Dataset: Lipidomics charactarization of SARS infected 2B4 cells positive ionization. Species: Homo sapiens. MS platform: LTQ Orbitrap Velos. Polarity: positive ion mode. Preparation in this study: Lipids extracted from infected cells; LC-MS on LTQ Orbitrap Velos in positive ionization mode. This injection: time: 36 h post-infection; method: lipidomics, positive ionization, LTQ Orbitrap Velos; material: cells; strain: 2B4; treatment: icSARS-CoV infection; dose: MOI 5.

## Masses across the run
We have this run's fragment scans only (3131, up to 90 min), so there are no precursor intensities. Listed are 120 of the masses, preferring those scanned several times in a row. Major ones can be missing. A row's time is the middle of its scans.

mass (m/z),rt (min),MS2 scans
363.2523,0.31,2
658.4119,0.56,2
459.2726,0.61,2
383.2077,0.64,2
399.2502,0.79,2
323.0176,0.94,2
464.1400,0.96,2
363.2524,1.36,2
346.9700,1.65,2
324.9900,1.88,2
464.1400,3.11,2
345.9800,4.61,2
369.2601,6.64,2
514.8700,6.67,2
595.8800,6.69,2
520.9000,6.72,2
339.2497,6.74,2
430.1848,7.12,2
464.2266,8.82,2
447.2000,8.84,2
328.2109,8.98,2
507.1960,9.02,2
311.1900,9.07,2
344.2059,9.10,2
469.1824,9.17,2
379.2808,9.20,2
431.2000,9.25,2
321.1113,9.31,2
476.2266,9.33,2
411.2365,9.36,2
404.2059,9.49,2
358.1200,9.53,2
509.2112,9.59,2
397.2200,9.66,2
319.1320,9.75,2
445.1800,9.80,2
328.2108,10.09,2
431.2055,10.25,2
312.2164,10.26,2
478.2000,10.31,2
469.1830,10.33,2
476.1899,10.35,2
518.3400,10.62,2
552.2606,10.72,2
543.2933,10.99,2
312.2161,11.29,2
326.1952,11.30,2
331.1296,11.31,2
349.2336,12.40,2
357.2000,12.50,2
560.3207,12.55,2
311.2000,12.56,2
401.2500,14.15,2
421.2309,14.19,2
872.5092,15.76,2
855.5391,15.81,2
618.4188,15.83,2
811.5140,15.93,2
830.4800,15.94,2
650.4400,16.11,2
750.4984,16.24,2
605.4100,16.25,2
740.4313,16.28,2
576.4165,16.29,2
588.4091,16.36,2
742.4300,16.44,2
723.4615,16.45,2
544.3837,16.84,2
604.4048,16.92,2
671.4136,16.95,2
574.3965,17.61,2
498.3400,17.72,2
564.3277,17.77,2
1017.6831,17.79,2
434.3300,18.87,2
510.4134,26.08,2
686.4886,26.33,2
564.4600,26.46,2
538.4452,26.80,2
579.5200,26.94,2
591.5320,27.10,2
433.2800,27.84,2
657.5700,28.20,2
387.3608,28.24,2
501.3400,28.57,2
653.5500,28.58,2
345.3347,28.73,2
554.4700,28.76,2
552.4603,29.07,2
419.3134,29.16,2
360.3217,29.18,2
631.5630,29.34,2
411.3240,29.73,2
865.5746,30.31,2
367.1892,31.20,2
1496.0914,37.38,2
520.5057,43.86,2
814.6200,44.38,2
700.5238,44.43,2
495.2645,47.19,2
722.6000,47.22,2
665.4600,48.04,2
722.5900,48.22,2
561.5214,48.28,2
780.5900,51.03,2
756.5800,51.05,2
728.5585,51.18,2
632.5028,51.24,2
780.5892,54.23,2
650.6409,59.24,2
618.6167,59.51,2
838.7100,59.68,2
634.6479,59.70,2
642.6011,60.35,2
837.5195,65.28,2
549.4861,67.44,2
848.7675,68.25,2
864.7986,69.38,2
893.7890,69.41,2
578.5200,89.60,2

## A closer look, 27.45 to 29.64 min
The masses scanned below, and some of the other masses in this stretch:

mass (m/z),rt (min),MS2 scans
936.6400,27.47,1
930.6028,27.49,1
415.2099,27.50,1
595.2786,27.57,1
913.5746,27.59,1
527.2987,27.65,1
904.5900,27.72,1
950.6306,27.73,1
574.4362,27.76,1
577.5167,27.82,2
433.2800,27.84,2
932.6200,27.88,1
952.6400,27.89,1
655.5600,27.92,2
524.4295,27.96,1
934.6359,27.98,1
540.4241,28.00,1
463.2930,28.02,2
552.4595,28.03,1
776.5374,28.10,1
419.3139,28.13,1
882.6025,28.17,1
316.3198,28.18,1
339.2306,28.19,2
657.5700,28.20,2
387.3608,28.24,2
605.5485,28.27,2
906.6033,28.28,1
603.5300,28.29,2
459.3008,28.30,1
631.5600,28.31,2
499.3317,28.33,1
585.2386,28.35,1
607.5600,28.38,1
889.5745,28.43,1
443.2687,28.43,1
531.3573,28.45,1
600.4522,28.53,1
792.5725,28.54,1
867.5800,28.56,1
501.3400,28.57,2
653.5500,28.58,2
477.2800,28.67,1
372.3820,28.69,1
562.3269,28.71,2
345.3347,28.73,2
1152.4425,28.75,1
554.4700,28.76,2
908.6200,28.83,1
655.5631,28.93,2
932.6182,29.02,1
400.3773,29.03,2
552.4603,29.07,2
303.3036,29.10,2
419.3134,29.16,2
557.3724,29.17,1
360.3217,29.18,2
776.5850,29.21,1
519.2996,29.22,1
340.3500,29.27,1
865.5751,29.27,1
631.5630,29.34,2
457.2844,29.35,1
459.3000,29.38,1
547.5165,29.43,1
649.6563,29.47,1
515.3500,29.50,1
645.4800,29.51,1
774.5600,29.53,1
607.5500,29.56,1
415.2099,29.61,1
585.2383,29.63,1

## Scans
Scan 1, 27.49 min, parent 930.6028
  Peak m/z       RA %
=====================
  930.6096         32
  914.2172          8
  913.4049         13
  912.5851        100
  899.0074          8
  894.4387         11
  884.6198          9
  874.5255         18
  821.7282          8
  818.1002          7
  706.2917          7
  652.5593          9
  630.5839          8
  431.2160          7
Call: Ion formula probably C47H90NNaO13P+. Another ion of the same compound would help confirm this.

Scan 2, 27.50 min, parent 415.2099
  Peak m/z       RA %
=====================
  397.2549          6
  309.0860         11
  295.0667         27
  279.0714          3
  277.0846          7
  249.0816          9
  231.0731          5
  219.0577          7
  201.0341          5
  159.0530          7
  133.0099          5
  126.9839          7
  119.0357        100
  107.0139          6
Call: Composition C24H31O6+; not identified further. A better scan would help confirm this. Much of the strong signal is not assigned to this ion.

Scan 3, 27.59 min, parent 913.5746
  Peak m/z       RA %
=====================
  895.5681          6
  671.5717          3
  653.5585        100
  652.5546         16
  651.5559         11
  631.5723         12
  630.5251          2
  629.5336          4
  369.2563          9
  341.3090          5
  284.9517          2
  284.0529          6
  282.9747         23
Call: Probably PI 38:2, C47H87O13P, as [M+Na]+. A better scan would help confirm this.

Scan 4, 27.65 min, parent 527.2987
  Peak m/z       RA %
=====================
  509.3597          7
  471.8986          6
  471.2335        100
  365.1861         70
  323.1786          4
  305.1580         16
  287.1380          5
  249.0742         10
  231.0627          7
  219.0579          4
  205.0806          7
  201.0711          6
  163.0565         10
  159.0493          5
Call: Ion formula probably C31H43O7+. A better scan would help confirm this.

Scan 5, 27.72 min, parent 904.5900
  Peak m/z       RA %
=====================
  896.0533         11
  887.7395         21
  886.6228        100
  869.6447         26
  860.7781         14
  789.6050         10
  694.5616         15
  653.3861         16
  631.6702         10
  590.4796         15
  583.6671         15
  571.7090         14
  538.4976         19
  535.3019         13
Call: Ion formula probably C47H87NO13P+. A better scan would help confirm this. Much of the strong signal is not assigned to this ion.

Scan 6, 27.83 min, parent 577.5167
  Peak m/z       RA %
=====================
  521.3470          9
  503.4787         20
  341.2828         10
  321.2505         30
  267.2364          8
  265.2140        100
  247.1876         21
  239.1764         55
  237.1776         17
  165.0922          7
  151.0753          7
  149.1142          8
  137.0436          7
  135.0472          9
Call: Ion formula probably C37H69O4+. A better scan would help confirm this.

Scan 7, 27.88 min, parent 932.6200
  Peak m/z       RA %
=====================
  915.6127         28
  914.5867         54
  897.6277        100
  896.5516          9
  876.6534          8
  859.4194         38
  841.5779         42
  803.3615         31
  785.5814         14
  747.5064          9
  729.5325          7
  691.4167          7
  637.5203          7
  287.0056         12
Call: Ion formula probably C49H91NO13P+. A better scan would help confirm this.

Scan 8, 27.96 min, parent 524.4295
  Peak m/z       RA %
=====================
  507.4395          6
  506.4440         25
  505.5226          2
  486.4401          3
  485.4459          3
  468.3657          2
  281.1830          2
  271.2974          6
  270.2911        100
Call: Candidate ion formulas, none certain: C31H58NO5+ 0.25. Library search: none.

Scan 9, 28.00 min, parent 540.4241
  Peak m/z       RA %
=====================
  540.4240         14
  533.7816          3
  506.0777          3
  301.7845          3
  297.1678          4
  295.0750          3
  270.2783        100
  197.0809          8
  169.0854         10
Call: Ion formula probably C31H58NO6+. A better scan would help confirm this.

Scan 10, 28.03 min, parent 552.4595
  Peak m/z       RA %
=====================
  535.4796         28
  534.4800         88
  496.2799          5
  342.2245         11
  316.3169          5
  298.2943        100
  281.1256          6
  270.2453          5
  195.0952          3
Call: Ion formula probably C33H62NO5+. A better scan would help confirm this. Much of the strong signal is not assigned to this ion.

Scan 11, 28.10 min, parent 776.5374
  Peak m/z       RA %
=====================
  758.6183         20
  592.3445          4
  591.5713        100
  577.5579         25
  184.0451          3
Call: Ion formula probably C41H79NO10P+. A better scan would help confirm this.

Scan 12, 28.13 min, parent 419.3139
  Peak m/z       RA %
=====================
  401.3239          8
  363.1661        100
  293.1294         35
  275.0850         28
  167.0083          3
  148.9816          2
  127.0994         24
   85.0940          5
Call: Composition C26H43O4+; not identified further. A better scan would help confirm this. Much of the strong signal is not assigned to this ion.

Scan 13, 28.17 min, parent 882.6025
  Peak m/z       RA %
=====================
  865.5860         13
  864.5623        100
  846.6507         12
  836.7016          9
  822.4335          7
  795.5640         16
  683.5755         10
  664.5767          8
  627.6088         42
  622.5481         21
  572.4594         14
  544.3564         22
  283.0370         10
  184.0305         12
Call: Ion formula probably C45H89NO13P+. Another ion of the same compound would help confirm this.

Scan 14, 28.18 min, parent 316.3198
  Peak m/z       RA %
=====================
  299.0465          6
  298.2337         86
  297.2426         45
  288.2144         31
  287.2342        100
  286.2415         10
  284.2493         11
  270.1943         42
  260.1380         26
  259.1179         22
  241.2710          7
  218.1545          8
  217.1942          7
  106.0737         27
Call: Ion formula probably C19H42NO2+.

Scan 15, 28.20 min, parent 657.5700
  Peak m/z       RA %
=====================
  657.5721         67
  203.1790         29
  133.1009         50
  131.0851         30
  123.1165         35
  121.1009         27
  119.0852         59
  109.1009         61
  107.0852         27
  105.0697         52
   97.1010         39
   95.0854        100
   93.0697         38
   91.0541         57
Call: Low-mass fragments fit 119.0852 C9H11+, 109.1009 C8H13+, 105.0697 C8H9+, 95.0854 C7H11+, 91.0541 C7H7+. Often a marker: 91.0541 (benzyl or tropylium); isomers are possible. Formula: undetermined. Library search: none.

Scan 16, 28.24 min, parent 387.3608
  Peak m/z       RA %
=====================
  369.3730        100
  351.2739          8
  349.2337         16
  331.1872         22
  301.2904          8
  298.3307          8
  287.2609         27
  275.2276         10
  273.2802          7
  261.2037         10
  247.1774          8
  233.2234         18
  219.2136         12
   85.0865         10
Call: Composition C27H47O+; not identified further. A better scan would help confirm this. Much of the strong signal is not assigned to this ion.

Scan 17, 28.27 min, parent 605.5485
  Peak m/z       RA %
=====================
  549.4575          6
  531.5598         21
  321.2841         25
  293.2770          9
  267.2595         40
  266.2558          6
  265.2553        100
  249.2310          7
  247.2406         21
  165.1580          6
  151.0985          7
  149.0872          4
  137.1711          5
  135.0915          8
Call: Composition C39H73O4+; not identified further. A better scan would help confirm this.

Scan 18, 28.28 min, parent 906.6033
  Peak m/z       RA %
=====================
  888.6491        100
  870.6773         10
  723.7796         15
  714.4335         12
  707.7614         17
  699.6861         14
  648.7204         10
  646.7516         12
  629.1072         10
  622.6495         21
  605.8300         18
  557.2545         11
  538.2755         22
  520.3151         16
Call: Ion formula probably C47H89NO13P+. Another ion of the same compound would help confirm this. Much of the strong signal is not assigned to this ion.

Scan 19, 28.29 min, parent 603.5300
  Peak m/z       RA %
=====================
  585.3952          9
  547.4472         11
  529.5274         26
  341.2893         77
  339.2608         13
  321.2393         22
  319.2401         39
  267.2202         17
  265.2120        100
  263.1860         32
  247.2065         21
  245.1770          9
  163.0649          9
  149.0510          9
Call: Composition C39H71O4+; not identified further. A better scan would help confirm this. Much of the strong signal is not assigned to this ion.

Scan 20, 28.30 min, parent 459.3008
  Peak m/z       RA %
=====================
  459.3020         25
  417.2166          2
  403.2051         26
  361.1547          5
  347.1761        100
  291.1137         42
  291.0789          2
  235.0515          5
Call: Likely formula C28H43O3P ([M+H]+, ion C28H44O3P+). Likely class: Benzene and substituted derivatives.
Ranked candidates for C28H43O3P [M+H]+: bis(2,4-ditert-butylphenyl) hydrogen phosphite, CC(C)(C)c1ccc(OP(O)Oc2ccc(C(C)(C)C)cc2C(C)(C)C)c(C(C)(C)C)c1 0.24; CC(C)(C)CC(C)(C)c1ccc(OP(O)Oc2ccc(C(C)(C)CC(C)(C)C)cc2)cc1 0.05; bis(3,4-ditert-butylphenyl) hydrogen phosphite, CC(C)(C)c1ccc(OP(O)Oc2ccc(C(C)(C)C)c(C(C)(C)C)c2)cc1C(C)(C)C 0.05; bis(4-tert-butylphenyl) 2-ethylhexyl phosphite, CCCCC(CC)COP(Oc1ccc(C(C)(C)C)cc1)Oc1ccc(C(C)(C)C)cc1 0.04; bis(2,6-ditert-butylphenyl) hydrogen phosphite, CC(C)(C)c1cccc(C(C)(C)C)c1OP(O)Oc1c(C(C)(C)C)cccc1C(C)(C)C 0.04; other 0.58

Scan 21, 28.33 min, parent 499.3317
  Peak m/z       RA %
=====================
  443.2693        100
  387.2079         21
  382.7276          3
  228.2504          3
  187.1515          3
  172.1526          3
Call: Neutral losses: C4H8 to 443.2693. Ion formula probably C31H48O3P+. Likely class: Benzene and substituted derivatives.

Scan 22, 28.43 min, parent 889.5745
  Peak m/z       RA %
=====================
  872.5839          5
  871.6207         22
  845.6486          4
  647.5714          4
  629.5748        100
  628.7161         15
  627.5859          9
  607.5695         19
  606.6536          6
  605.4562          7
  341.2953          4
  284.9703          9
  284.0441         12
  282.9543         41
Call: A weak lead: PI 38:3, C47H85O13P, [M+H]+. A better scan would help confirm this.

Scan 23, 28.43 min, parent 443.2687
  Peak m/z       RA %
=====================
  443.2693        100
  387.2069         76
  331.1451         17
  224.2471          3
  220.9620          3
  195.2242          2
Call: Neutral losses: C4H8 to 387.2069. Ion formula probably C29H35N2O2+.

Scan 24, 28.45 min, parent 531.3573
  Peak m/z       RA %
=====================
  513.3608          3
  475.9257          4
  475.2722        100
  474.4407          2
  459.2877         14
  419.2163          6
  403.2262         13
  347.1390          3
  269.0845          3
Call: Ion formula probably C32H52O4P+. A better scan would help confirm this. Much of the strong signal is not assigned to this ion.

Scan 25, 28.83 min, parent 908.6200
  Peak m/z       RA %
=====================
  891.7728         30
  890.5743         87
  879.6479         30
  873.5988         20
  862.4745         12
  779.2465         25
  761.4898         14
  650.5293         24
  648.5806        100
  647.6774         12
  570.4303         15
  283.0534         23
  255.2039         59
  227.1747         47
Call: Ion formula probably C47H91NO13P+. Much of the strong signal is not assigned to this ion.

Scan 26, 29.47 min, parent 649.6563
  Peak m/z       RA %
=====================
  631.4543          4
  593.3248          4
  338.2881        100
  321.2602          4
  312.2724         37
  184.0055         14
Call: Ion formula probably C42H85N2O2+. A better scan would help confirm this. Much of the strong signal is not assigned to this ion.

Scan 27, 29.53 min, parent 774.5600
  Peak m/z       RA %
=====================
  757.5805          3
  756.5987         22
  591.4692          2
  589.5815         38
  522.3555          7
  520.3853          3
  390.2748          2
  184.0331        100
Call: Ion formula probably C42H81NO9P+. A better scan would help confirm this.

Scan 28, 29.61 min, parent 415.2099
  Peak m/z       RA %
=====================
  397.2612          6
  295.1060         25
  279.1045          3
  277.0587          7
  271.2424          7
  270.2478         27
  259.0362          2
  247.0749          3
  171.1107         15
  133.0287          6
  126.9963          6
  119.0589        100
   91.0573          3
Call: Ion formula probably C24H31O6+. A better scan would help confirm this. Much of the strong signal is not assigned to this ion.

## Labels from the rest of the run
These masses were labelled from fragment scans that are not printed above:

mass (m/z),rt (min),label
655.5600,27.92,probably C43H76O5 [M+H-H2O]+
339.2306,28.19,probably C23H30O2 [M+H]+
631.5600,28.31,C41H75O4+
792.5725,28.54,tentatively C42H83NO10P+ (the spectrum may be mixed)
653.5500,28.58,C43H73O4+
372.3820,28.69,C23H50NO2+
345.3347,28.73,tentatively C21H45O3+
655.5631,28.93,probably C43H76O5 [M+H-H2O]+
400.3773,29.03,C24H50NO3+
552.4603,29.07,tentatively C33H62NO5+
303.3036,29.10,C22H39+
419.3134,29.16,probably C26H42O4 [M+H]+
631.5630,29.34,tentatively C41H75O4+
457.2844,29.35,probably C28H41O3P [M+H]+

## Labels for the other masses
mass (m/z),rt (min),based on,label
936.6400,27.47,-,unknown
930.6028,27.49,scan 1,tentatively C47H90NNaO13P+
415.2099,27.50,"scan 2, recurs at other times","probably C24H31O6+ (the spectrum may be mixed) (perhaps background, or a peak's tail)"
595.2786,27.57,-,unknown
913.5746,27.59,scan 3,"likely PI 38:2, C47H87O13P [M+Na]+"
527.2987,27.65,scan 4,tentatively C31H43O7+
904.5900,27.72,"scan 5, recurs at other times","tentatively C47H87NO13P+ (the spectrum may be mixed) (perhaps background, or a peak's tail)"
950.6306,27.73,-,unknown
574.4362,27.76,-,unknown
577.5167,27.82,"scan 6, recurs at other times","tentatively C37H69O4+ (perhaps background, or a peak's tail)"
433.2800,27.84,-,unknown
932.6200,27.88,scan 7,tentatively C49H91NO13P+
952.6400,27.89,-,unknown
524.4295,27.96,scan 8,unknown
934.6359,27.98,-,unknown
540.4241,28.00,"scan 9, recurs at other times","tentatively C31H58NO6+ (perhaps background, or a peak's tail)"
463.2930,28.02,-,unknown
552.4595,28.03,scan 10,tentatively C33H62NO5+ (the spectrum may be mixed)
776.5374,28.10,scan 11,tentatively C41H79NO10P+
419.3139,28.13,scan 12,probably C26H43O4+ (the spectrum may be mixed)
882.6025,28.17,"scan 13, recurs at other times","tentatively C45H89NO13P+ (perhaps background, or a peak's tail)"
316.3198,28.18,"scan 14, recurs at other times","tentatively C19H42NO2+ (perhaps background, or a peak's tail)"
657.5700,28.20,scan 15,unknown
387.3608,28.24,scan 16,probably C27H47O+ (the spectrum may be mixed)
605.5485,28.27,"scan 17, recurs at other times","probably C39H73O4+ (perhaps background, or a peak's tail)"
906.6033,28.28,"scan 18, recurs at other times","tentatively C47H89NO13P+ (the spectrum may be mixed) (perhaps background, or a peak's tail)"
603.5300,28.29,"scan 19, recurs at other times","probably C39H71O4+ (the spectrum may be mixed) (perhaps background, or a peak's tail)"
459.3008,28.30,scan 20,probably C28H43O3P [M+H]+
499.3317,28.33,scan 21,tentatively C31H48O3P+
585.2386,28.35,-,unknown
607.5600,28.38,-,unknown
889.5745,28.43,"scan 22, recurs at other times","tentatively PI 38:3, C47H85O13P [M+H]+ (perhaps background, or a peak's tail)"
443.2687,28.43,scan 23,tentatively C29H35N2O2+
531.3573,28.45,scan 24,tentatively C32H52O4P+ (the spectrum may be mixed)
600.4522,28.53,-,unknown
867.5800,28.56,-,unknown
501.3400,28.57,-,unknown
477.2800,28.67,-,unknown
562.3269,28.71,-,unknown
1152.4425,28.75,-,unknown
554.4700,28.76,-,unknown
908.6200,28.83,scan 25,tentatively C47H91NO13P+ (the spectrum may be mixed)
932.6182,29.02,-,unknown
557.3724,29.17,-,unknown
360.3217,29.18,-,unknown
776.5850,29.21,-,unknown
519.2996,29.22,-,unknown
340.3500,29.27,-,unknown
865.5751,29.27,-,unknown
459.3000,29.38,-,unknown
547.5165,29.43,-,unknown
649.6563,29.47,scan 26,tentatively C42H85N2O2+ (the spectrum may be mixed)
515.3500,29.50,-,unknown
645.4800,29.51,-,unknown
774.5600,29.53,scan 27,tentatively C42H81NO9P+
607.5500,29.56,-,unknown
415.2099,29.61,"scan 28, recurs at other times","tentatively C24H31O6+ (the spectrum may be mixed) (perhaps background, or a peak's tail)"
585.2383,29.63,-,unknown